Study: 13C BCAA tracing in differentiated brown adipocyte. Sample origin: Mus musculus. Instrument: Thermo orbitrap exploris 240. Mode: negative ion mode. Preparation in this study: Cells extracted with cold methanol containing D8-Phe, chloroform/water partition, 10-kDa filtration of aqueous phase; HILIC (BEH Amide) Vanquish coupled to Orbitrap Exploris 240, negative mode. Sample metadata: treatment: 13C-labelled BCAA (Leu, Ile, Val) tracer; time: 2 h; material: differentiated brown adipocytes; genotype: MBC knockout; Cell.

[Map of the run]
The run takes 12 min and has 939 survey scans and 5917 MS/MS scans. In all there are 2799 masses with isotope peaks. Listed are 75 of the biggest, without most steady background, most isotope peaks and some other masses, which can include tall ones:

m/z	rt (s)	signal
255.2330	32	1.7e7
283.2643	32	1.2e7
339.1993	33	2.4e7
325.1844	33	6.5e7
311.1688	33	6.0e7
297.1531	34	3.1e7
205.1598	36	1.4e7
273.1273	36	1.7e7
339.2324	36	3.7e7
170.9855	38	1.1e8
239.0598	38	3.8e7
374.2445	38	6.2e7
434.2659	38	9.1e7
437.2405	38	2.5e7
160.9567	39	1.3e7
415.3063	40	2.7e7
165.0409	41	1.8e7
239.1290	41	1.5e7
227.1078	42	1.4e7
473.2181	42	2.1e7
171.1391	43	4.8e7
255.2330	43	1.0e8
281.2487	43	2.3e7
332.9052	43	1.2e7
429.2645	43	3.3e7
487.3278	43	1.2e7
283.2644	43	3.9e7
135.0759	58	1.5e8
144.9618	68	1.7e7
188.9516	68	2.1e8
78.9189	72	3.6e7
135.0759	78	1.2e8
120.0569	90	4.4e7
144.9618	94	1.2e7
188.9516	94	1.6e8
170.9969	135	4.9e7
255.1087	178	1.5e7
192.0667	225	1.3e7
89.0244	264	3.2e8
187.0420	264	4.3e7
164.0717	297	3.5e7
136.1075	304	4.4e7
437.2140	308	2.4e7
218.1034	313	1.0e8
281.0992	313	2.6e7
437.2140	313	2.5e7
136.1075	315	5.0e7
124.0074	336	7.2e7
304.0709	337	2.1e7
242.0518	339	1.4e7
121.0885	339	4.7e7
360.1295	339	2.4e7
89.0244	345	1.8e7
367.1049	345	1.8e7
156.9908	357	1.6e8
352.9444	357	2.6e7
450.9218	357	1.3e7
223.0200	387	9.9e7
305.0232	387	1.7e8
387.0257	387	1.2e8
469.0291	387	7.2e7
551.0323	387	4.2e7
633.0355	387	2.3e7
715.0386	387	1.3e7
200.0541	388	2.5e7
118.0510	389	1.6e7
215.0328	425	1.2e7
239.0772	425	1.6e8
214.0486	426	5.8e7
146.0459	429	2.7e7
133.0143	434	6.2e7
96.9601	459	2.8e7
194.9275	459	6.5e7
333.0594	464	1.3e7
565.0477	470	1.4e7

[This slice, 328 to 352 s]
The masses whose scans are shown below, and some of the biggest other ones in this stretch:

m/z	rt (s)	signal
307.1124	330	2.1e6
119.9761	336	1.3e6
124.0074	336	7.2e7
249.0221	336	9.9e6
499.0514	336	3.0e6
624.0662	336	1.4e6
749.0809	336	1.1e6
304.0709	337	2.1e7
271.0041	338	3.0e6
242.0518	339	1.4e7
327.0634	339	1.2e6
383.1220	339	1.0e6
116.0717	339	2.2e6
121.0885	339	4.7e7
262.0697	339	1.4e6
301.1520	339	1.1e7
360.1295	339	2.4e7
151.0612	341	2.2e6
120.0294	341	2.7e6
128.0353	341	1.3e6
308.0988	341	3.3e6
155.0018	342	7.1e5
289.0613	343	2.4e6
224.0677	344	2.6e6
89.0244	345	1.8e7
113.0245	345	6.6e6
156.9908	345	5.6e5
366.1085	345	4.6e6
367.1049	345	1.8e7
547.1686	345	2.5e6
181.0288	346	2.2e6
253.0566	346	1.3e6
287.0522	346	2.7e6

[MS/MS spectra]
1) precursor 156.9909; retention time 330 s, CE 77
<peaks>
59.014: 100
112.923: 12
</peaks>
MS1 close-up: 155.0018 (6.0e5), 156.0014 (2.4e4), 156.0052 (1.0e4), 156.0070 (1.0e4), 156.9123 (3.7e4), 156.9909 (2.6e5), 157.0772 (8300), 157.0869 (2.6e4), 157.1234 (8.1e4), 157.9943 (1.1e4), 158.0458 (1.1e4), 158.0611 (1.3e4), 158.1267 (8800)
Mass differences fit H3PO4 to 59.014. Low-mass fragments fit 59.014 C2H3O2-.

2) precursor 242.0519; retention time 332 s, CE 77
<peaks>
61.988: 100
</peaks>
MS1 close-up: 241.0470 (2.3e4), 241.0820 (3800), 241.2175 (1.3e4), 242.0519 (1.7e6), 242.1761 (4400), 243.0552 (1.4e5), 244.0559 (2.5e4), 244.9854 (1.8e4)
Ion formula probably C6H12NO9-. A better scan would help confirm this. (p = 0.80)

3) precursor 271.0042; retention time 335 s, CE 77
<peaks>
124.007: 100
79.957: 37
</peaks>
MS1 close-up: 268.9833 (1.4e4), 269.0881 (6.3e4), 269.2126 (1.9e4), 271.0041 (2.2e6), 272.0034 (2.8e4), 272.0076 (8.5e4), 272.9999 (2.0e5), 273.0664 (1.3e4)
Ion formula probably C4H12N2NaO6S2-. This ion alone may not settle the call. (p = 0.82).
Fragment ions: 124.007 C2H6NO3S- (loss of C2H6NNaO3S)

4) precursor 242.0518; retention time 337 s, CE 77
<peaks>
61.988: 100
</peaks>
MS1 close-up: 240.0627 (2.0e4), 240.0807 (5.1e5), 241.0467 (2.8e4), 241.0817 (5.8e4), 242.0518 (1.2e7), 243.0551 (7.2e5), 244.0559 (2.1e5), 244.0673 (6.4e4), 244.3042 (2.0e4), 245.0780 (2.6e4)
Ion formula probably C6H12NO9-. A better scan would help confirm this. (p = 0.80)

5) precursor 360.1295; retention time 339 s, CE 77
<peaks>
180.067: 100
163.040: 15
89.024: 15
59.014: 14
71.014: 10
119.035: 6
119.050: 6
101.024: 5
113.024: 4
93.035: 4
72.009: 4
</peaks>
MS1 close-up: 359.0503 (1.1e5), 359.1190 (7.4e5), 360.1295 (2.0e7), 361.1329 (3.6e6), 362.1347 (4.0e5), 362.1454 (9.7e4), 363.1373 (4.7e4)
Mass differences fit C6H12O6 to 180.067. Tentative formulas, best first: C15H22NO9-, score 0.86. If right, neutral C15H23NO9, [M-H]-. Under C15H22NO9-: assigned ions: 180.067 C9H10NO3-, 163.040 C9H7O3-, 119.050 C8H7O-, 119.035 C4H7O4-, 113.024 C5H5O3-, 101.024 C4H5O3-, 89.024 C3H5O3-, 71.014 C3H3O2-, 59.014 C2H3O2-.

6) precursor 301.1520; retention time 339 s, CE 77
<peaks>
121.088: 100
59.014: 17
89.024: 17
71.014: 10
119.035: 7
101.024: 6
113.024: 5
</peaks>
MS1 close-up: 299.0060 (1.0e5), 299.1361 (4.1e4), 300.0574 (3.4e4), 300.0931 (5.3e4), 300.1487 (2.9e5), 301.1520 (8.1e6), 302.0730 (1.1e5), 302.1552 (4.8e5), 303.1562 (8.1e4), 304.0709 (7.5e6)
Mass differences fit C6H12O6 to 121.088. Low-mass fragments fit 101.024 C4H5O3-, 89.024 C3H5O3-, 71.014 C3H3O2-, 59.014 C2H3O2-. Commonly read as 89.024 (lactate), though other structures fit.

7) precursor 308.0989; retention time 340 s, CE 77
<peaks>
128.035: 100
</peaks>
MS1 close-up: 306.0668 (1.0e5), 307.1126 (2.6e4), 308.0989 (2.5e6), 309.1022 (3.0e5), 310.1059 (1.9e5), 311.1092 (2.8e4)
C11H18NO9-; most likely C11H19NO9 as [M-H]-. No structure assigned. A better scan would help confirm this. (p = 0.72).
Structure candidates for C11H19NO9 [M-H]-, most likely first: NC(CCC(=O)OC1OC(CO)C(O)C(O)C1O)C(=O)O 0.30; NC(CCC(=O)O)C(=O)OCC(O)C(O)C(O)C(O)C=O 0.03; none of these 0.67
Fragment ions: 128.035 C5H6NO3- (loss of C6H12O6)

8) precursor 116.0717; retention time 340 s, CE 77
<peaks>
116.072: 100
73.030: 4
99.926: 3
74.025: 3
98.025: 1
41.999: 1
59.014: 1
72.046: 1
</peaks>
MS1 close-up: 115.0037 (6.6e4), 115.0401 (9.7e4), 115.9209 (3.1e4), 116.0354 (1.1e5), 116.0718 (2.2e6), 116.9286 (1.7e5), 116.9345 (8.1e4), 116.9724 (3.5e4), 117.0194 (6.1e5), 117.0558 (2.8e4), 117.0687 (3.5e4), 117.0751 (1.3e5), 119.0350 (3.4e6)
C5H10NO2-; most likely C5H11NO2 as [M-H]-. No structure assigned. (p = 0.99).
Structure candidates for C5H11NO2 [M-H]-, most likely first: VALINE, CC(C)C(N)C(=O)O 0.10; none of these 0.90
Fragment ions: 41.999 CNO- (loss of C4H10O); 59.014 C2H3O2- (loss of C3H7N); 72.046 C3H6NO- (loss of C2H4O); 73.030 C3H5O2- (loss of C2H5N); 74.025 C2H4NO2- (loss of C3H6); 116.072 C5H10NO2- precursor

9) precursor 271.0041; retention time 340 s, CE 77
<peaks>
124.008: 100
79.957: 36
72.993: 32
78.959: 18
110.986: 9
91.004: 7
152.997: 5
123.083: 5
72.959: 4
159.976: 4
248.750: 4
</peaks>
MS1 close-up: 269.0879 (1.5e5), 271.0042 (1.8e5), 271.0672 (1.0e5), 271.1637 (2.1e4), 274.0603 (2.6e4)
Ion formula probably C4H12N2NaO6S2-. This ion alone may not settle the call. (p = 0.82).
Fragment ions: 72.993 C2HO3-; 91.004 C2H3O4-; 124.008 C2H6NO3S- (loss of C2H6NNaO3S); 152.997 C2H5N2O4S-

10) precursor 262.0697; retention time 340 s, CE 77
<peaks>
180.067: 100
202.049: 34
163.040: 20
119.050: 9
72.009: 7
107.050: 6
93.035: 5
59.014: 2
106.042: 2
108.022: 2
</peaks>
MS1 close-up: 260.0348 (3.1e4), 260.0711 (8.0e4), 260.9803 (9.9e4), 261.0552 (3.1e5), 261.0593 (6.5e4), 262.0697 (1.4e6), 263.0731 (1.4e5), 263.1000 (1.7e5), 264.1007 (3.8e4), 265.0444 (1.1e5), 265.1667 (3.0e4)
Mass differences fit C2H4O2 to 202.049. Low-mass fragments fit 107.050 C7H7O-, 93.035 C6H5O-, 72.009 C2H2NO2-.

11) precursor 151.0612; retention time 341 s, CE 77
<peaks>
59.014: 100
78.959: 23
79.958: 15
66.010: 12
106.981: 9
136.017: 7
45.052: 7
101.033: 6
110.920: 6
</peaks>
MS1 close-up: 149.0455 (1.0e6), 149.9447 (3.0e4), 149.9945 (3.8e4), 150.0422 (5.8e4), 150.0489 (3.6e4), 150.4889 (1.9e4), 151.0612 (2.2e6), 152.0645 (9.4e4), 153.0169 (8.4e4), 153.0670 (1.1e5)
Ion formula C5H11O5-; adduct and structure open. (p = 1.00).
Fragment ions: 59.014 C2H3O2- (loss of C3H8O3)

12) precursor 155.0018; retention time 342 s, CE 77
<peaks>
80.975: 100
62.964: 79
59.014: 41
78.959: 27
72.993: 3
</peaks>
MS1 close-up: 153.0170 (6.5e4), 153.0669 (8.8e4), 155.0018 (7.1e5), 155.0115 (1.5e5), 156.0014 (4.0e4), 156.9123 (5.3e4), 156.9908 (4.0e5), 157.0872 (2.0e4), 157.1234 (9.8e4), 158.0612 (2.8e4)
Likely inorganic or metal-containing ion. (p = 0.80)

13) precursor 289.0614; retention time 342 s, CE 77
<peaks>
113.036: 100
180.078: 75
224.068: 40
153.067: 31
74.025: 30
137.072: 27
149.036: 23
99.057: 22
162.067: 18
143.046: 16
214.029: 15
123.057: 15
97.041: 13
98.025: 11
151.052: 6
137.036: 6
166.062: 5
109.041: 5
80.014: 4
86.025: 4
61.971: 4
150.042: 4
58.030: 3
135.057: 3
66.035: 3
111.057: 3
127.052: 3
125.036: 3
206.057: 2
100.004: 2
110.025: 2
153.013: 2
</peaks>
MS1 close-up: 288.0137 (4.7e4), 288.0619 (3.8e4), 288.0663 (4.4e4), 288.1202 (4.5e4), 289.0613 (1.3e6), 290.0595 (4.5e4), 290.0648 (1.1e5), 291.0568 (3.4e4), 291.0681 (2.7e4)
Ion formula C9H13N4O5S-; adduct and structure open. (p = 0.99).
Fragment ions: 74.025 C2H4NO2-; 80.014 C4H2NO-; 86.025 C3H4NO2-; 97.041 C4H5N2O- (loss of C5H8N2O4S); 98.025 C4H4NO2- (loss of C5H9N3O3S); 99.057 C4H7N2O- (loss of C5H6N2O4S); 109.041 C5H5N2O- (loss of C4H8N2O4S); 113.036 C4H5N2O2- (loss of C5H8N2O3S); 123.057 C6H7N2O- (loss of C3H6N2O4S); 137.036 C6H5N2O2- (loss of C3H8N2O3S); 137.072 C7H9N2O- (loss of C2H4N2O4S); 143.046 C5H7N2O3- (loss of C4H6N2O2S); 149.036 C7H5N2O2- (loss of C2H8N2O3S); 151.052 C7H7N2O2- (loss of C2H6N2O3S); 153.067 C7H9N2O2- (loss of C2H4N2O3S); 162.067 C8H8N3O- (loss of CH5NO4S); 166.062 C7H8N3O2- (loss of C2H5NO3S); 180.078 C8H10N3O2- (loss of CH3NO3S); 214.029 C7H8N3O3S- (loss of C2H5NO2); 224.068 C9H10N3O4- (loss of H3NOS)

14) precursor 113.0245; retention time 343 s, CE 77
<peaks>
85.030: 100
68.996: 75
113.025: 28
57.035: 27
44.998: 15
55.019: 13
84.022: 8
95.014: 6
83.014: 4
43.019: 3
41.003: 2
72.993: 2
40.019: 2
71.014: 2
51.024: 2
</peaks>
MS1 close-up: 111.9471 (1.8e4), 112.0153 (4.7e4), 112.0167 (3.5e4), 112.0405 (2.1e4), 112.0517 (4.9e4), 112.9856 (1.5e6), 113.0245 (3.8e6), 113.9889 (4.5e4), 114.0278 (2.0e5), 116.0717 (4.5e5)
C5H5O3-; most likely C5H6O3 as [M-H]-. No structure assigned. (p = 0.97).
Structure candidates for C5H6O3 [M-H]-, most likely first: CC1=C(O)C(=O)CO1 0.37; 2-hydroxypent-2-enedial, O=CCC=C(O)C=O 0.12; 2-hydroxy-5-methylfuran-3-one, CC1=CC(=O)C(O)O1 0.04; none of these 0.47
Fragment ions: 44.998 CHO2- (loss of C4H4O); 55.019 C3H3O- (loss of C2H2O2); 57.035 C3H5O- (loss of C2O2); 85.030 C4H5O2- (loss of CO); 95.014 C5H3O2- (loss of H2O); 113.025 C5H5O3- precursor

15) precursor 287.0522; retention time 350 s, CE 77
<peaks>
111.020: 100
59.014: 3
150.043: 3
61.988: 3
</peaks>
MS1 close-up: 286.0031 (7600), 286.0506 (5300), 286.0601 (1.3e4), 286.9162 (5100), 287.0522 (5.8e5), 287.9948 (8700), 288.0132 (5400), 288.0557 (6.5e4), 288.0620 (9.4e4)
C10H11N2O8-; most likely C10H12N2O8 as [M-H]-. No structure assigned. (p = 0.88).
Structure candidates for C10H12N2O8 [M-H]-, most likely first: Orotidine, O=C(O)c1cc(=O)[nH]c(=O)n1C1OC(CO)C(O)C1O 0.24; O=C(O)OCC1OC(n2ccc(=O)[nH]c2=O)C(O)C1O 0.04; none of these 0.72
Fragment ions: 111.020 C4H3N2O2- (loss of C6H8O6)

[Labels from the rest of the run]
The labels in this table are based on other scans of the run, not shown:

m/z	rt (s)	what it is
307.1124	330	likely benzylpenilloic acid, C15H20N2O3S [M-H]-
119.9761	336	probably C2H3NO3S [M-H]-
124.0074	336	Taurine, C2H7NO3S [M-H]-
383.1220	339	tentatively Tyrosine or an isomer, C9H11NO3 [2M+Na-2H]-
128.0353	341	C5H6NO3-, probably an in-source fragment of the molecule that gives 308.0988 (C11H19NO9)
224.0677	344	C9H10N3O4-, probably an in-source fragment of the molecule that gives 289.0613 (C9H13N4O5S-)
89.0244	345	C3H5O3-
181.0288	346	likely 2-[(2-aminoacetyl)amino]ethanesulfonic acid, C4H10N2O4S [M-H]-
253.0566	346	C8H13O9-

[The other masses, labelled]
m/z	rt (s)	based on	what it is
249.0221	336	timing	probably [2M-H]- of the molecule that gives 124.0074 (Taurine)
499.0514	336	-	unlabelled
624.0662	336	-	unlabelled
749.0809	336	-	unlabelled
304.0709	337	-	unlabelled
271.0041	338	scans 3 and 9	tentatively C4H12N2NaO6S2-
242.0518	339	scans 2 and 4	tentatively C6H12NO9-
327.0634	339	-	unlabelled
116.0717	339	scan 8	probably C5H11NO2 [M-H]-
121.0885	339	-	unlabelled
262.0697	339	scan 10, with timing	probably [M-H+CH3COONa]- of the molecule that gives 383.1220 (tentatively Tyrosine or an isomer)
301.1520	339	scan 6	unlabelled
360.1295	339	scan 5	unlabelled
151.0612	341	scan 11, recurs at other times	C5H11O5- (perhaps background, or a peak's tail)
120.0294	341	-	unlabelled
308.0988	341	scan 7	probably C11H19NO9 [M-H]-
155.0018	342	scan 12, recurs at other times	probably an inorganic or metal-containing ion (perhaps background, or a peak's tail)
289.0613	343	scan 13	C9H13N4O5S-
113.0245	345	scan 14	probably C5H6O3 [M-H]-
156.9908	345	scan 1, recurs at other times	unlabelled (perhaps background, or a peak's tail)
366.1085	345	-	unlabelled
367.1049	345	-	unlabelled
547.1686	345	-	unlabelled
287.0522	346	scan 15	probably C10H12N2O8 [M-H]-

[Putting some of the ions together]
- At 336 s, 2 masses probably come from one molecule, Taurine (C2H7NO3S): 124.0074 [M-H]- and 249.0221 [2M-H]-.
- At 339 s, 2 masses probably come from one molecule, tentatively Tyrosine or an isomer (C9H11NO3): 383.1220 [2M+Na-2H]- and 262.0697 [M-H+CH3COONa]-.
- At 341 s, 2 masses probably come from one molecule, C11H19NO9: 308.0988 [M-H]- and 128.0353 fragment.